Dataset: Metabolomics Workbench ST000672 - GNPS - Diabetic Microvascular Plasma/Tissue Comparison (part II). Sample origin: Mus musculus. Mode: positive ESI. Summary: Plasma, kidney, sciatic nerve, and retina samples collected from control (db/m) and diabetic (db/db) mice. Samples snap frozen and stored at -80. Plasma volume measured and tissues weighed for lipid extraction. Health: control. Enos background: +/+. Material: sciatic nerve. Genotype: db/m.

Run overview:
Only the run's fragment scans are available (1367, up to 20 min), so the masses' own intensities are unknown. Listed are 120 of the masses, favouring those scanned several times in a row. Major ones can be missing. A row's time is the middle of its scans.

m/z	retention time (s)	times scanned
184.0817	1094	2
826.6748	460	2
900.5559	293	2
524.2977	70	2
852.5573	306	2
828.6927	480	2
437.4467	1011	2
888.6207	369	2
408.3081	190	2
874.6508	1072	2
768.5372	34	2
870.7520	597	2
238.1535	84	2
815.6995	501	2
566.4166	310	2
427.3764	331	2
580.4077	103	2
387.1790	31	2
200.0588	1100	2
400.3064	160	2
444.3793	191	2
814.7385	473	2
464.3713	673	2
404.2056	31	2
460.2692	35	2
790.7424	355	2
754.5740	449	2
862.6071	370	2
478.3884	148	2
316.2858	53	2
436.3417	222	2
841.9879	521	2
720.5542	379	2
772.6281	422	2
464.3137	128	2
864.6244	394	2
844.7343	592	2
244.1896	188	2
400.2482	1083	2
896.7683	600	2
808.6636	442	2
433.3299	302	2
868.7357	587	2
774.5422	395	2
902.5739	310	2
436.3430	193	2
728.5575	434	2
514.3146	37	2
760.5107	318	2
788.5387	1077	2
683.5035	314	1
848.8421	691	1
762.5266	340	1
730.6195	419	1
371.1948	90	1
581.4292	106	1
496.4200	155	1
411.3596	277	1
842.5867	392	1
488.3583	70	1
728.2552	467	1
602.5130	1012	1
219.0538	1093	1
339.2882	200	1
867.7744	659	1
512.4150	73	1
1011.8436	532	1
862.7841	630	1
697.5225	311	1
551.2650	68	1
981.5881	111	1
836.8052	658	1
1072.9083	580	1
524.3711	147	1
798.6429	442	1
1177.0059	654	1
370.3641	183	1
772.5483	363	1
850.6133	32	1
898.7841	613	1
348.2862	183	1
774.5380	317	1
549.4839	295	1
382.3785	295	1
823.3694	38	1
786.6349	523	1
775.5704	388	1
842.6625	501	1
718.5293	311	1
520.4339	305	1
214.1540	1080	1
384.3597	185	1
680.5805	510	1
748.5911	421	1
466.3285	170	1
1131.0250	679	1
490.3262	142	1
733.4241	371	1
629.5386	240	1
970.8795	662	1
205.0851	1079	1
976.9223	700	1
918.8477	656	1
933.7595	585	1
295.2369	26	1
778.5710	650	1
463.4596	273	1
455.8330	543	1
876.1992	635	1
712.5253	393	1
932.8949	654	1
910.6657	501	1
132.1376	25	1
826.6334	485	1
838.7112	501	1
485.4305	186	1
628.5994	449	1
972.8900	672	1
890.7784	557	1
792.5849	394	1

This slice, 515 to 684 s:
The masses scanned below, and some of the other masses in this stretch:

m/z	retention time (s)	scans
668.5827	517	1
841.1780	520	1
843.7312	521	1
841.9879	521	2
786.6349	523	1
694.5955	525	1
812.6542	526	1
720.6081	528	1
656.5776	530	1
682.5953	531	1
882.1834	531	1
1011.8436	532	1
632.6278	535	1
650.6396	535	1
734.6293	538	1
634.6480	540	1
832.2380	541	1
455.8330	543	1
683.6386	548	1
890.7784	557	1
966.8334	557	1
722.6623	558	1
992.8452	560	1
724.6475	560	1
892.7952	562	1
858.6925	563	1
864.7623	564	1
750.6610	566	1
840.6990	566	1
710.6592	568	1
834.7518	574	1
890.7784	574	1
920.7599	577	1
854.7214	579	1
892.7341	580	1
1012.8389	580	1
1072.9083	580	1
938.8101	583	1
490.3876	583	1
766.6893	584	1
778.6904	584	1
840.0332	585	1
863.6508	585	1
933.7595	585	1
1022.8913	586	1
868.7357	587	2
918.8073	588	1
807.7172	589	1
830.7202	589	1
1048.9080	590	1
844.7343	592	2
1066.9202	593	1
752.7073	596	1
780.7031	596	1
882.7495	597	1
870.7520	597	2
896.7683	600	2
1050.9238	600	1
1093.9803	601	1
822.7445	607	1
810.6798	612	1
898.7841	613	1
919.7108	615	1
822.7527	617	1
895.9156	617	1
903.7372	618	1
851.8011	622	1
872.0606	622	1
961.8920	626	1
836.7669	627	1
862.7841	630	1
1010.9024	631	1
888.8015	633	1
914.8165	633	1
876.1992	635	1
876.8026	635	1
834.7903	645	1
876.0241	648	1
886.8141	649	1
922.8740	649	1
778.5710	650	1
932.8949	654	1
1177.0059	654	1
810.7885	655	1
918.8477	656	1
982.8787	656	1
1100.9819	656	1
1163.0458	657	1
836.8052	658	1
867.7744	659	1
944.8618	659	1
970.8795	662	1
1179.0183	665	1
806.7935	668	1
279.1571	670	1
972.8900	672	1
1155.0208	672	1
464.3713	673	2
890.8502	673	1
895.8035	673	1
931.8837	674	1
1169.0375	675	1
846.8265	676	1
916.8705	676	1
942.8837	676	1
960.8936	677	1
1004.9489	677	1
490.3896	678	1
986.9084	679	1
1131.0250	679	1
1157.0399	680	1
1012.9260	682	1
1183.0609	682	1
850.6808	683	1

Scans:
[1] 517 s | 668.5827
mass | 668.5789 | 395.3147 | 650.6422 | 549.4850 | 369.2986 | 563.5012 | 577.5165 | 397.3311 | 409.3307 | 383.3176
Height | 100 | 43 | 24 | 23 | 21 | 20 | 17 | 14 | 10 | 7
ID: Best ion formula, uncertain: C40H78NO6+.
Fragment ions: 668.5789 = C40H78NO6+ precursor | 577.5165 = C37H69O4+ (loss of C3H9NO2) | 563.5012 = C36H67O4+ | 549.4850 = C35H65O4+ | 409.3307 = C25H45O4+ | 397.3311 = C24H45O4+ | 395.3147 = C24H43O4+ | 369.2986 = C22H41O4+

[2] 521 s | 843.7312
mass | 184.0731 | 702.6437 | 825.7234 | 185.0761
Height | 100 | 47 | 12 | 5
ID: Fragments are those of a sphingomyelin. Mass fits SM 44:1;O2, C49H99N2O6P, as [M+H]+. Only the total of carbons and double bonds is known.
Fragment ions: 825.7234 = C49H98N2O5P+ (loss of H2O) | 184.0731 = C5H15NO4P+

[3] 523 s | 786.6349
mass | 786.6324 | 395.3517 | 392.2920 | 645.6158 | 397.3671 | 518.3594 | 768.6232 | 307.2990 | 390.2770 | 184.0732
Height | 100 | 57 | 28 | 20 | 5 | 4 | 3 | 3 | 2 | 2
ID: Ion C45H89NO7P+, likely [M+H]+ of C45H88NO7P; structure open. Class: Glycerophospholipids.
Fragment ions: 786.6324 = C45H89NO7P+ precursor | 768.6232 = C45H87NO6P+ (loss of H2O) | 645.6158 = C43H81O3+ | 518.3594 = C27H53NO6P+ | 397.3671 = C25H49O3+ | 395.3517 = C25H47O3+ | 307.2990 = C21H39O+

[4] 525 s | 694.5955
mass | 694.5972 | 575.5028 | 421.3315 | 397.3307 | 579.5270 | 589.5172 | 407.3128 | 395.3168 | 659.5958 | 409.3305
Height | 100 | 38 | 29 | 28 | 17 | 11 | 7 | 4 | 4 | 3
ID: Ion C42H80NO6+, likely [M+NH4]+ of C42H76O6; structure open. Class: Glycerolipids.
Fragment ions: 694.5972 = C42H80NO6+ precursor | 589.5172 = C38H69O4+ | 575.5028 = C37H67O4+ | 421.3315 = C26H45O4+ | 409.3305 = C25H45O4+ | 407.3128 = C25H43O4+ | 397.3307 = C24H45O4+ | 395.3168 = C24H43O4+

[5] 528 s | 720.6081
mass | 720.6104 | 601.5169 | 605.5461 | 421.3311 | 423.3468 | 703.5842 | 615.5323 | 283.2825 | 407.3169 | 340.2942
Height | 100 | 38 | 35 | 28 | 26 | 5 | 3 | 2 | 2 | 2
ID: Ion C44H82NO6+, likely [M+NH4]+ of C44H78O6; structure open. Class: Glycerolipids.
Fragment ions: 720.6104 = C44H82NO6+ precursor | 703.5842 = C44H79O6+ (loss of NH3) | 615.5323 = C40H71O4+ | 605.5461 = C39H73O4+ | 601.5169 = C39H69O4+ | 423.3468 = C26H47O4+ | 421.3311 = C26H45O4+ | 407.3169 = C25H43O4+

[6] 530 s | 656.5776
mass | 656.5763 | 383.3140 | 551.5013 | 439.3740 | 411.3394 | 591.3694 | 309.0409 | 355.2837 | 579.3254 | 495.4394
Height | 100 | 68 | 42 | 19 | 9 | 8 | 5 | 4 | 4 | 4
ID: Lipid: TG 36:0 (C39H74O6, [M+NH4]+).
Fragment ions: 656.5763 = C39H78NO6+ precursor | 551.5013 = C35H67O4+ | 495.4394 = C31H59O4+ | 383.3140 = C23H43O4+ | 355.2837 = C21H39O4+

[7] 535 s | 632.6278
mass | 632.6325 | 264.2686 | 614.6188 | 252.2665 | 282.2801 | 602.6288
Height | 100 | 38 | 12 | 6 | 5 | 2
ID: Ion C42H82NO2+, likely [M+H-H2O]+ of C42H83NO3; structure open. Class: Sphingolipids.
Fragment ions: 632.6325 = C42H82NO2+ precursor | 614.6188 = C42H80NO+ (loss of H2O) | 282.2801 = C18H36NO+ | 264.2686 = C18H34N+

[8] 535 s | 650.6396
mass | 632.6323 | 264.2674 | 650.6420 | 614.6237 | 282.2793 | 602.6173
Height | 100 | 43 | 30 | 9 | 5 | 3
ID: Comes out with scan 7, and the two masses fit one molecule, C42H83NO3, as [M+H-H2O]+ there and [M+H]+ here. The fragments point to ceramide: Cer 18:1;O2/24:0, C42H83NO3, [M+H]+.
Fragment ions: 650.6420 = C42H84NO3+ precursor | 632.6323 = C42H82NO2+ (loss of H2O) | 614.6237 = C42H80NO+ (loss of 2 H2O) | 282.2793 = C18H36NO+ | 264.2674 = C18H34N+

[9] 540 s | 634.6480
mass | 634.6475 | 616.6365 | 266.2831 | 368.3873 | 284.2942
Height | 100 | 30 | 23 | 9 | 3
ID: The ion is C42H84NO2+.
Fragment ions: 634.6475 = C42H84NO2+ precursor | 616.6365 = C42H82NO+ (loss of H2O) | 368.3873 = C24H50NO+ | 284.2942 = C18H38NO+ | 266.2831 = C18H36N+

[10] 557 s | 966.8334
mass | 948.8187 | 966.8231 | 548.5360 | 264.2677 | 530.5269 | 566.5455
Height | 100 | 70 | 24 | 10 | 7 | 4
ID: Ion C58H112NO9+, likely [M+H]+ of C58H111NO9; structure open.
Structure candidates for C58H111NO9 [M+H]+, most likely first: 0.17 CCCCCCCCCCCCCC=CC(O)C(COC1OC(CO)C(O)C(O)C1OC(=O)CCCCCCCCCCCCCCC)NC(=O)CCCCCCCCCCCCCCCCC (in silico) | 0.03 CCCCCCCCCCCCCC=CC(O)C(COC1OC(COC(=O)CCCCCCCCCCCCCCC)C(O)C(O)C1O)NC(=O)CCCCCCCCCCCCCCCCC (in silico) | 0.80 none of these
Fragment ions: 966.8231 = C58H112NO9+ precursor | 948.8187 = C58H110NO8+ (loss of H2O) | 548.5360 = C36H70NO2+ | 264.2677 = C18H34N+

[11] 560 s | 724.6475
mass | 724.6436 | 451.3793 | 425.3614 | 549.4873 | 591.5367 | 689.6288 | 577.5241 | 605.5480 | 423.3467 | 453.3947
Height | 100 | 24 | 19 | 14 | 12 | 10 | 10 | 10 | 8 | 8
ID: The ion is C44H86NO6+.
Fragment ions: 724.6436 = C44H86NO6+ precursor | 689.6288 = C44H83NO4+• | 605.5480 = C39H73O4+ | 549.4873 = C35H65O4+ | 453.3947 = C28H53O4+ | 451.3793 = C28H51O4+ | 425.3614 = C26H49O4+ | 423.3467 = C26H47O4+

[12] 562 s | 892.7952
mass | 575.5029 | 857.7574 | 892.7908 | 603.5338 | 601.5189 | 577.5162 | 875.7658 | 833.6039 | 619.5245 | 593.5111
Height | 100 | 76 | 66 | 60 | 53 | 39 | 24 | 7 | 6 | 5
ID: Ion C55H106NO7+, likely [M+NH4]+ of C55H102O7; structure open. Class: Glycerolipids.
Fragment ions: 892.7908 = C55H106NO7+ precursor | 875.7658 = C55H103O7+ (loss of NH3) | 857.7574 = C55H101O6+ (loss of H2O + NH3) | 603.5338 = C39H71O4+ | 593.5111 = C37H69O5+ | 577.5162 = C37H69O4+ | 575.5029 = C37H67O4+

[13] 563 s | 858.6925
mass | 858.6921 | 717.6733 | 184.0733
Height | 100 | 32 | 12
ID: The ion is C49H97NO8P+. Class: Glycerophospholipids.
Fragment ions: 858.6921 = C49H97NO8P+ precursor | 717.6733 = C47H89O4+ | 184.0733 = C5H15NO4P+

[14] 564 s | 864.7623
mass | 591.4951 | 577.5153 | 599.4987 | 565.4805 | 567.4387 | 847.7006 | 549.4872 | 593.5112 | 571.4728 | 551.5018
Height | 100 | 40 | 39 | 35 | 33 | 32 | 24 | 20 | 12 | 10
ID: Best ion formula, uncertain: C53H102NO7+.
Fragment ions: 593.5112 = C37H69O5+ | 591.4951 = C37H67O5+ | 577.5153 = C37H69O4+ | 565.4805 = C35H65O5+ | 551.5018 = C35H67O4+ | 549.4872 = C35H65O4+

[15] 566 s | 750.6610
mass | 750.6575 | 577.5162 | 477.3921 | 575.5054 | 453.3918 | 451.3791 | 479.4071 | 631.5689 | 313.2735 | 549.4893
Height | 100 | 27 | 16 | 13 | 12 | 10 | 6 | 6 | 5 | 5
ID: The ion is C46H88NO6+. Class: Glycerolipids.
Fragment ions: 750.6575 = C46H88NO6+ precursor | 577.5162 = C37H69O4+ | 575.5054 = C37H67O4+ | 549.4893 = C35H65O4+ | 479.4071 = C30H55O4+ | 477.3921 = C30H53O4+ | 453.3918 = C28H53O4+ | 451.3791 = C28H51O4+ | 313.2735 = C19H37O3+

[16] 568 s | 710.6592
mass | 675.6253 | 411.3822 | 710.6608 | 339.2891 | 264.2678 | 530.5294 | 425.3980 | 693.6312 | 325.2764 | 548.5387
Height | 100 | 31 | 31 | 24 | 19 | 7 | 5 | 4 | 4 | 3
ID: Ion C44H88NO5+, likely [M+NH4]+ of C44H84O5; structure open. Class: Glycerolipids.
Fragment ions: 710.6608 = C44H88NO5+ precursor | 675.6253 = C44H83O4+ (loss of H2O + NH3) | 425.3980 = C27H53O3+ | 411.3822 = C26H51O3+ | 339.2891 = C21H39O3+ | 264.2678 = C18H34N+

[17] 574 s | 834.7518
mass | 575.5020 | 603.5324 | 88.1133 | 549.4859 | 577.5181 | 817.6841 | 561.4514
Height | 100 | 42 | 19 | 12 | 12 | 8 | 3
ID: The ion is C52H100NO6+. Class: Glycerolipids.
Fragment ions: 603.5324 = C39H71O4+ | 577.5181 = C37H69O4+ | 575.5020 = C37H67O4+ | 549.4859 = C35H65O4+

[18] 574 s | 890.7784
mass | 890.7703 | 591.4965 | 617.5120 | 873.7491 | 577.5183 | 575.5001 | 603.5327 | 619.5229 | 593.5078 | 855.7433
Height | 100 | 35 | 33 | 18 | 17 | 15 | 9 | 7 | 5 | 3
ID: Lipid TG 52:3;O (C55H100O7, [M+NH4]+), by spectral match. Only the total of carbons and double bonds is known. Belongs to triacylglycerol.
Fragment ions: 890.7703 = C55H104NO7+ precursor | 873.7491 = C55H101O7+ (loss of NH3) | 855.7433 = C55H99O6+ (loss of H2O + NH3) | 617.5120 = C39H69O5+ | 591.4965 = C37H67O5+ | 577.5183 = C37H69O4+ | 575.5001 = C37H67O4+

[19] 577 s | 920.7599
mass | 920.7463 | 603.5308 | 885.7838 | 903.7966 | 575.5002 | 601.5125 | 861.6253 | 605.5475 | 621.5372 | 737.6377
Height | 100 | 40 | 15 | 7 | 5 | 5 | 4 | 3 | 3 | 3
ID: Best ion formula, uncertain: C59H100NO6+.

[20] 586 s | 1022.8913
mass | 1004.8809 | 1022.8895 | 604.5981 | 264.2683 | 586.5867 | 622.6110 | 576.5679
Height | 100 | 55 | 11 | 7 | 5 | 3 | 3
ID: Ion C62H120NO9+, likely [M+H]+ of C62H119NO9; structure open. Class: Sphingolipids.
Structure candidates for C62H119NO9 [M+H]+, most likely first: 0.20 CCCCCCCCCCCCCC=CC(O)C(COC1OC(CO)C(O)C(O)C1OC(=O)CCCCCCCCCCCCCCC)NC(=O)CCCCCCCCCCCCCCCCCCCCC (in silico) | 0.04 CCCCCCCCCCCCCC=CC(O)C(COC1OC(COC(=O)CCCCCCCCCCCCCCC)C(O)C(O)C1O)NC(=O)CCCCCCCCCCCCCCCCCCCCC (in silico) | 0.76 none of these
Fragment ions: 1022.8895 = C62H120NO9+ precursor | 1004.8809 = C62H118NO8+ (loss of H2O) | 604.5981 = C40H78NO2+ | 264.2683 = C18H34N+

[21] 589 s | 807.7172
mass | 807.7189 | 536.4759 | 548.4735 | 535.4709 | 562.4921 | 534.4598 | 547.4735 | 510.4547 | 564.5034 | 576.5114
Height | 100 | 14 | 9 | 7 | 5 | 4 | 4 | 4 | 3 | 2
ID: The ion is C49H95N2O6+. Another ion of the same compound would help confirm this.
Fragment ions: 807.7189 = C49H95N2O6+ precursor | 576.5114 = C37H68O4+• | 547.4735 = C35H63O4+

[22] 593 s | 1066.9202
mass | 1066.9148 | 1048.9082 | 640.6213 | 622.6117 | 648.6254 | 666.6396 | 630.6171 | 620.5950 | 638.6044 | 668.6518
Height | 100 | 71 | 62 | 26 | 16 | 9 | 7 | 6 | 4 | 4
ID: [M+H]+ of C64H123NO10; a weak lead is CCCCCCCCCCCC=CC(O)C(COC1OC(CO)C(O)C(O)C1OC(=O)CCCCCCCCCCCCCCC)NC(=O)C(O)CCCCCCCCCCCCCCCCCCCCCCCC or something close to it. Class: Sphingolipids.
Fragment ions: 1066.9148 = C64H124NO10+ precursor | 1048.9082 = C64H122NO9+ (loss of H2O) | 668.6518 = C42H86NO4+ | 666.6396 = C42H84NO4+ | 648.6254 = C42H82NO3+ | 640.6213 = C40H82NO4+ | 638.6044 = C40H80NO4+ | 630.6171 = C42H80NO2+ | 622.6117 = C40H80NO3+ | 620.5950 = C40H78NO3+

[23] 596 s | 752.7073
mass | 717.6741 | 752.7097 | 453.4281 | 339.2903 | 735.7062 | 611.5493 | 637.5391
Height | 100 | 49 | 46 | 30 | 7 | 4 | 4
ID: The fragments point to diacylglycerol: DG 18:1_26:0, C47H90O5, [M+NH4]+.
Fragment ions: 752.7097 = C47H94NO5+ precursor | 717.6741 = C47H89O4+ (loss of H2O + NH3) | 453.4281 = C29H57O3+ | 339.2903 = C21H39O3+

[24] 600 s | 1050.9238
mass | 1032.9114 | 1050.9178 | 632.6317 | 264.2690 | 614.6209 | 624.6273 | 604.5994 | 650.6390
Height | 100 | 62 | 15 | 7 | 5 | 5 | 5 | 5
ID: Ion C64H124NO9+, likely [M+H]+ of C64H123NO9; structure open. Class: Sphingolipids.
Structure candidates for C64H123NO9 [M+H]+, most likely first: 0.17 CCCCCCCCCCCCCC=CC(O)C(COC1OC(CO)C(O)C(O)C1OC(=O)CCCCCCCCCCCCCCC)NC(=O)CCCCCCCCCCCCCCCCCCCCCCC (in silico) | 0.07 CCCCCCCCCCCCCC=CC(O)C(COC1OC(COC(=O)CCCCCCCCCCCCCCC)C(O)C(O)C1O)NC(=O)CCCCCCCCCCCCCCCCCCCCCCC (in silico) | 0.76 none of these
Fragment ions: 1050.9178 = C64H124NO9+ precursor | 1032.9114 = C64H122NO8+ (loss of H2O) | 632.6317 = C42H82NO2+ | 624.6273 = C40H82NO3+ | 614.6209 = C42H80NO+ | 604.5994 = C40H78NO2+ | 264.2690 = C18H34N+

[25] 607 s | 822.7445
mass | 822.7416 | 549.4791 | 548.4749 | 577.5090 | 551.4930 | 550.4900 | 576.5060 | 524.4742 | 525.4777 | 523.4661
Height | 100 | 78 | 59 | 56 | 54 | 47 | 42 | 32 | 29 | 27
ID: Best ion formula, uncertain: C51H98NO6+. The selected precursor is its M+2 isotope peak.

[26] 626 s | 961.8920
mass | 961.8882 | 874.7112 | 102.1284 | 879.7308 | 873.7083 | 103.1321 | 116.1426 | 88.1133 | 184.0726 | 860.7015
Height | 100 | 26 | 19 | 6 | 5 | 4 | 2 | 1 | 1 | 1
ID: Best ion formula, uncertain: C60H117N2O6+. Another ion of the same compound would help confirm this.

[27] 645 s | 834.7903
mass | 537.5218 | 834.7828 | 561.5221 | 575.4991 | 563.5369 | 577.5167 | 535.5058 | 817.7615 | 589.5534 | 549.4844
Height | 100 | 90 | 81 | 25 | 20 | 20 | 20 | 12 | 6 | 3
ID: Tentative: TG O-50:2 (C53H100O5, [M+NH4]+). (ether triacylglycerol).
Fragment ions: 834.7828 = C53H104NO5+ precursor | 561.5221 = C37H69O3+ | 537.5218 = C35H69O3+ | 535.5058 = C35H67O3+

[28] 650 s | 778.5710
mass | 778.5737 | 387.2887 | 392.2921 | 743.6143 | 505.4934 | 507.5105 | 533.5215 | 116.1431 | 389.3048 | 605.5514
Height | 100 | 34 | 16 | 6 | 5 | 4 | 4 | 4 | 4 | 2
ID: The ion is C45H81NO7P+. Class: Glycerophospholipids.
Fragment ions: 778.5737 = C45H81NO7P+ precursor | 605.5514 = C39H73O4+ | 507.5105 = C34H67O2+ | 389.3048 = C25H41O3+ | 387.2887 = C25H39O3+ | 116.1431 = C7H18N+

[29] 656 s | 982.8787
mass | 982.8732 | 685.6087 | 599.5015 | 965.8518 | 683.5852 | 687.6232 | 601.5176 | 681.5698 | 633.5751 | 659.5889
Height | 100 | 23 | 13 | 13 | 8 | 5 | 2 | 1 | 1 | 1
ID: The ion is C63H116NO6+. Class: Glycerolipids.
Fragment ions: 982.8732 = C63H116NO6+ precursor | 965.8518 = C63H113O6+ (loss of NH3) | 687.6232 = C45H83O4+ | 685.6087 = C45H81O4+ | 683.5852 = C44H77NO4+• | 601.5176 = C39H69O4+ | 599.5015 = C39H67O4+

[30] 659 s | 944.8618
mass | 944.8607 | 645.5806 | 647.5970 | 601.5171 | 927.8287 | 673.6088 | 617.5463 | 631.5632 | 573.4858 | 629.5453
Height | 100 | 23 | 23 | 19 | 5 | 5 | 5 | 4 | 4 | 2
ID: The ion is C60H114NO6+. Class: Glycerolipids.
Fragment ions: 944.8607 = C60H114NO6+ precursor | 673.6088 = C44H81O4+ | 647.5970 = C42H79O4+ | 645.5806 = C42H77O4+ | 631.5632 = C41H75O4+ | 629.5453 = C41H73O4+ | 617.5463 = C40H73O4+ | 601.5171 = C39H69O4+ | 573.4858 = C37H65O4+

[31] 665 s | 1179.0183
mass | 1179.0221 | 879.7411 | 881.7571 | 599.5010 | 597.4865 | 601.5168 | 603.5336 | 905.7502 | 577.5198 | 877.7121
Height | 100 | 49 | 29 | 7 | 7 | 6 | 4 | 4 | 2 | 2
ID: Best ion formula, uncertain: C75H136NO8+.
Structure candidates for C75H132O8 [M+NH4]+, most likely first: 0.11 CCC=CCC=CCC=CCCCCCCCC(=O)OC(COC(=O)CCCCCCCC=CCC=CCCCCC)COC(=O)CCCCCC(CCCCCCCCCCC)OC(=O)CCCCCCCC=CCCCCCCCC (in silico) | 0.89 none of these
Fragment ions: 1179.0221 = C75H136NO8+ precursor | 881.7571 = C57H101O6+ | 879.7411 = C57H99O6+

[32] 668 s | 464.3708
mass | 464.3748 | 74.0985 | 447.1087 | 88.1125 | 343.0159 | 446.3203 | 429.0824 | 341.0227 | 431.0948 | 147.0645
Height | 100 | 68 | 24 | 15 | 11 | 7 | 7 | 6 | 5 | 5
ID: By mass alone: 88.1125 C5H14N+. Formula: undetermined. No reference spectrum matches.

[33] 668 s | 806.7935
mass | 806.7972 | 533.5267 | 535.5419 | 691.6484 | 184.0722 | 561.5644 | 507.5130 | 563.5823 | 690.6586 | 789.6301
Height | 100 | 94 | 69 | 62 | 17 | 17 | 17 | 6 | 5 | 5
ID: Best ion formula, uncertain: C52H104NO4+.
Fragment ions: 806.7972 = C52H104NO4+ precursor | 535.5419 = C36H71O2+ | 533.5267 = C36H69O2+ | 507.5130 = C34H67O2+

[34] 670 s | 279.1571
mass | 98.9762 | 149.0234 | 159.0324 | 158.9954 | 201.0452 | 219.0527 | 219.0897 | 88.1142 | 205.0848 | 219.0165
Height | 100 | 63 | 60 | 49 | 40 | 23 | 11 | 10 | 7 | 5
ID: Likely calcium adduct ion: CaC10H27N2O4+.

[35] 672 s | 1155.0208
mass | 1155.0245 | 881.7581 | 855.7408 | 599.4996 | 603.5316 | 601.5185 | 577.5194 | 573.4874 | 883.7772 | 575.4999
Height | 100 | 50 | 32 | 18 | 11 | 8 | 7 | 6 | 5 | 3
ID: Ion C73H136NO8+, likely [M+NH4]+ of C73H132O8; structure open. Class: Glycerolipids.
Structure candidates for C73H132O8 [M+NH4]+, most likely first: 0.22 CCCCCC=CCC=CCCCCCCCC(=O)OCC(COC(=O)CCCCCCCC=CCC=CCCCCC)OC(=O)CCCCCCCC(CCCCCCCCC)OC(=O)CCCCCCCCCCCCCCC | 0.18 CCCCCC=CCC=CCCCCCCCC(=O)OCC(COC(=O)CCCCCCCC=CCC=CCCCCC)OC(=O)CCCCCC(CCCCCCCCCCC)OC(=O)CCCCCCCCCCCCCCC | 0.13 CCCCCC=CCC=CCCCCCCCC(=O)OCC(COC(=O)CCCCCCCC=CCC=CCCCCC)OC(=O)CCCC(CCCCCCCCCCCCC)OC(=O)CCCCCCCCCCCCCCC | 0.47 none of these
Fragment ions: 1155.0245 = C73H136NO8+ precursor | 883.7772 = C57H103O6+ | 881.7581 = C57H101O6+ | 855.7408 = C55H99O6+

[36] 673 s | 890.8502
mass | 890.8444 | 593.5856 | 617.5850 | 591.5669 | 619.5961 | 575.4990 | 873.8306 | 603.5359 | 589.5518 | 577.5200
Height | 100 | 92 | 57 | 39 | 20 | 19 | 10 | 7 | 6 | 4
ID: Formula: undetermined. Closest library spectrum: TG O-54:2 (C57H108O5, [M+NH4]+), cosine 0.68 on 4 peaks; too weak to name it. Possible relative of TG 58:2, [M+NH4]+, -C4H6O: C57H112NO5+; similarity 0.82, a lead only.

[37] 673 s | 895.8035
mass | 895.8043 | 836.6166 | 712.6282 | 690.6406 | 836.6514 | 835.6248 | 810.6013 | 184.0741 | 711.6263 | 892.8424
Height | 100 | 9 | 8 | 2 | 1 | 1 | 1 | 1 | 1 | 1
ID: The ion is C57H108NaO5+. Another ion of the same compound would help confirm this.

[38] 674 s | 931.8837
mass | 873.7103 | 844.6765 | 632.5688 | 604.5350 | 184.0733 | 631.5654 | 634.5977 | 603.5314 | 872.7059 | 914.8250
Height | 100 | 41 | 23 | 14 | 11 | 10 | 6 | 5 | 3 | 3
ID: Best ion formula, uncertain: C59H115N2O5+. Another ion of the same compound would help confirm this.

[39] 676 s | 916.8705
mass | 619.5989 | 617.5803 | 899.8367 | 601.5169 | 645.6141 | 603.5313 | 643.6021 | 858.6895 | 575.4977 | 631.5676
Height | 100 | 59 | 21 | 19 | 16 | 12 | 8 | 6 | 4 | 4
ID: Best ion formula, uncertain: C59H114NO5+.
Fragment ions: 899.8367 = C59H111O5+ (loss of NH3) | 645.6141 = C43H81O3+ | 643.6021 = C43H79O3+ | 631.5676 = C41H75O4+ | 619.5989 = C41H79O3+ | 603.5313 = C39H71O4+

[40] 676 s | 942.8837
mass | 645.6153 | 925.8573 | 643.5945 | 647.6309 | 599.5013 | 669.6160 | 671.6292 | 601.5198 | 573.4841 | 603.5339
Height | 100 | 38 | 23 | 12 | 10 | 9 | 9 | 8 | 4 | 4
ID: Best ion formula, uncertain: C61H116NO5+.
Fragment ions: 925.8573 = C61H113O5+ (loss of NH3) | 671.6292 = C45H83O3+ | 669.6160 = C45H81O3+ | 647.6309 = C43H83O3+ | 645.6153 = C43H81O3+ | 603.5339 = C39H71O4+ | 601.5198 = C39H69O4+ | 573.4841 = C37H65O4+

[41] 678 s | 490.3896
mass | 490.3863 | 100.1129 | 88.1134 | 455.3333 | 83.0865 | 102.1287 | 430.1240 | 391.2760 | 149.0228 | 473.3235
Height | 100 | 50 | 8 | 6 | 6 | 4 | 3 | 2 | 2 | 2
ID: By mass alone: 100.1129 C6H14N+, 83.0865 C6H11+. Formula candidates: C30H52NO4+ 0.26. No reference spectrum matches.

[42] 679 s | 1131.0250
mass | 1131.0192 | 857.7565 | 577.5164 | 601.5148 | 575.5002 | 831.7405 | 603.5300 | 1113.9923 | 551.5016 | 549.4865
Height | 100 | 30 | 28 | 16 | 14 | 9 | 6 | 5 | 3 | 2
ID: Ion C71H136NO8+, likely [M+NH4]+ of C71H132O8; structure open.

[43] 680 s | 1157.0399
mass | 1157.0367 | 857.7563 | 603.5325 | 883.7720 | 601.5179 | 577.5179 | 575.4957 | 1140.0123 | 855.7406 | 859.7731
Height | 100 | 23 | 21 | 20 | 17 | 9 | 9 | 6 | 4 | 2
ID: Ion C73H138NO8+, likely [M+NH4]+ of C73H134O8; structure open.

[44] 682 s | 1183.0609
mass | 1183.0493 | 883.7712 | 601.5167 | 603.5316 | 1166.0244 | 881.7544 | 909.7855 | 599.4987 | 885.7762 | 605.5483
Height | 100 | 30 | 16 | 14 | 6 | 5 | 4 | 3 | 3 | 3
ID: Ion C75H140NO8+, likely [M+NH4]+ of C75H136O8; structure open. Class: Glycerolipids.
Fragment ions: 1183.0493 = C75H140NO8+ precursor | 1166.0244 = C75H137O8+ (loss of NH3) | 909.7855 = C59H105O6+ | 883.7712 = C57H103O6+ | 881.7544 = C57H101O6+

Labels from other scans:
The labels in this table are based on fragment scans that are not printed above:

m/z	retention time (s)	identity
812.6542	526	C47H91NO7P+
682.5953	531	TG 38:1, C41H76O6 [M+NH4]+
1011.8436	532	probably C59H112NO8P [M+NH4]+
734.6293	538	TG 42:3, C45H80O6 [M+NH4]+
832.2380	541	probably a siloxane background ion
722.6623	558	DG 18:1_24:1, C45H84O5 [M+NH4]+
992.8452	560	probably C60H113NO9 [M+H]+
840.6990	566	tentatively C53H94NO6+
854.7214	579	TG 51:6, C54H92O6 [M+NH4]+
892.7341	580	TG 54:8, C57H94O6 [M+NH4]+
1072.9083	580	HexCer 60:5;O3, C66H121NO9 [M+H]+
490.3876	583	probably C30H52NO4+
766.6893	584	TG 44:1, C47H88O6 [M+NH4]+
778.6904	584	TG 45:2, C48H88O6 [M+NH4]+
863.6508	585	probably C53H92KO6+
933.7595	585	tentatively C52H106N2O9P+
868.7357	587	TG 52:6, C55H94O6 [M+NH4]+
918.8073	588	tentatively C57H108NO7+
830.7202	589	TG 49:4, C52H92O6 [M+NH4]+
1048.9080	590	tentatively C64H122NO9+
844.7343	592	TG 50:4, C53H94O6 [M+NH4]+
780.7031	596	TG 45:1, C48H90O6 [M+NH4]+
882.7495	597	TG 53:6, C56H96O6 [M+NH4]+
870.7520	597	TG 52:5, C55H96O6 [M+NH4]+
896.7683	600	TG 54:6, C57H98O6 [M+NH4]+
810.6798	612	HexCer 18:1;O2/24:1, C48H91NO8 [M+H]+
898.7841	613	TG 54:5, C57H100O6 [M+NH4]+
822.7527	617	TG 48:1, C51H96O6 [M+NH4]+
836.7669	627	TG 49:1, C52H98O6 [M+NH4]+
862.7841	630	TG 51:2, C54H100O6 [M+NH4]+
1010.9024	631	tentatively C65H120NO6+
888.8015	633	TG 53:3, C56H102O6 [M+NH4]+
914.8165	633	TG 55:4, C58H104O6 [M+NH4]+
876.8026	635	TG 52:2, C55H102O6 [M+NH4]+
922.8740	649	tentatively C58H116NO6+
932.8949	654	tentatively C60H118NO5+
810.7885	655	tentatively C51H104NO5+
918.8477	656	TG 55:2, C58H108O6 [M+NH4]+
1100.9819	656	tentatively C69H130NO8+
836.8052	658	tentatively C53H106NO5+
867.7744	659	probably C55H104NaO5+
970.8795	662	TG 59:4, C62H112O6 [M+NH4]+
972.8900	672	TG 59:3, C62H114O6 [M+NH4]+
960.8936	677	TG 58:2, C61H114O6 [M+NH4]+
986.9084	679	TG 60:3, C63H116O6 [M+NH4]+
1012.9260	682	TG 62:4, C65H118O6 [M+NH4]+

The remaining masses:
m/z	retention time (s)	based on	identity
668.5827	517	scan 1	tentatively C40H78NO6+
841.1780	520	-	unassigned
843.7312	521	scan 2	SM 44:1;O2, C49H99N2O6P [M+H]+
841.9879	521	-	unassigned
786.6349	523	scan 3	probably C45H88NO7P [M+H]+
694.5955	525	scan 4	probably C42H76O6 [M+NH4]+
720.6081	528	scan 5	probably C44H78O6 [M+NH4]+
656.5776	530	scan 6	TG 36:0, C39H74O6 [M+NH4]+
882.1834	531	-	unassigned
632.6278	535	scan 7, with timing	probably [M+H-H2O]+ of the molecule that gives 650.6396 (Cer 18:1;O2/24:0)
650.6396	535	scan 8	Cer 18:1;O2/24:0, C42H83NO3 [M+H]+
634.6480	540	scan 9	C42H84NO2+
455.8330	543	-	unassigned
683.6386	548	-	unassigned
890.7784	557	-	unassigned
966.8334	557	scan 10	probably C58H111NO9 [M+H]+
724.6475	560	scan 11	C44H86NO6+
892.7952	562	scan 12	probably C55H102O7 [M+NH4]+
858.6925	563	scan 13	C49H97NO8P+
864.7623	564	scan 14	tentatively C53H102NO7+
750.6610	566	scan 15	C46H88NO6+
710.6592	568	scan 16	probably C44H84O5 [M+NH4]+
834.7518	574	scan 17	C52H100NO6+
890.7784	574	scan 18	putatively TG 52:3;O, C55H100O7 [M+NH4]+
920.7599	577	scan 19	perhaps an isotope peak of C59H100NO6+
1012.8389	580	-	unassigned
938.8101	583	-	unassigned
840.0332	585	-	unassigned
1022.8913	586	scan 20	probably C62H119NO9 [M+H]+
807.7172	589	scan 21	probably C49H95N2O6+
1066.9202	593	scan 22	tentatively CCCCCCCCCCCC=CC(O)C(COC1OC(CO)C(O)C(O)C1OC(=O)CCCCCCCCCCCCCCC)NC(=O)C(O)CCCCCCCCCCCCCCCCCCCCCCCC or an isomer, C64H123NO10 [M+H]+
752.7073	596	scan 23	DG 18:1_26:0, C47H90O5 [M+NH4]+
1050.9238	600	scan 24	probably C64H123NO9 [M+H]+
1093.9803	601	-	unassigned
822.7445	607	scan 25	perhaps an isotope peak of C51H98NO6+
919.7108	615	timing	probably [M+K]+ of the molecule that gives 898.7841 (TG 54:5)
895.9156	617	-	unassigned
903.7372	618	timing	probably [M+Na]+ of the molecule that gives 898.7841 (TG 54:5)
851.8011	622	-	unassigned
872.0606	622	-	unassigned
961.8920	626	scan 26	tentatively C60H117N2O6+
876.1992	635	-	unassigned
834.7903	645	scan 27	tentatively TG O-50:2 or an isomer, C53H100O5 [M+NH4]+
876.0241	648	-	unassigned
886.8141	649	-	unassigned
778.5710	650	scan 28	C45H81NO7P+
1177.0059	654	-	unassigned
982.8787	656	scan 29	C63H116NO6+
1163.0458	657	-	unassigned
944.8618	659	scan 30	C60H114NO6+
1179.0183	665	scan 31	tentatively C75H136NO8+
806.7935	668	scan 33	tentatively C52H104NO4+
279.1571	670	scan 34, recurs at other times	probably a calcium adduct ion (perhaps background, or a peak's tail)
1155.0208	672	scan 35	probably C73H132O8 [M+NH4]+
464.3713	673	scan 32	unassigned
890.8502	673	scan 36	unassigned
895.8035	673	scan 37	probably C57H108NaO5+
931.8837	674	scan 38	tentatively C59H115N2O5+
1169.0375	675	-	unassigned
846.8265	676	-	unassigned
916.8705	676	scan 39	tentatively C59H114NO5+
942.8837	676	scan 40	tentatively C61H116NO5+
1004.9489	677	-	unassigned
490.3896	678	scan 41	unassigned
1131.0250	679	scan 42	probably C71H132O8 [M+NH4]+
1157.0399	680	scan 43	probably C73H134O8 [M+NH4]+
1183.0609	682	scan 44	probably C75H136O8 [M+NH4]+
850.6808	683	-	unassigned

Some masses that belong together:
- At 535 s, 2 masses probably come from one molecule, Cer 18:1;O2/24:0 (C42H83NO3): 650.6396 [M+H]+ and 632.6278 [M+H-H2O]+.
- At 613 s, 3 masses probably come from one molecule, TG 54:5 (C57H100O6): 898.7841 [M+NH4]+, 903.7372 [M+Na]+ and 919.7108 [M+K]+.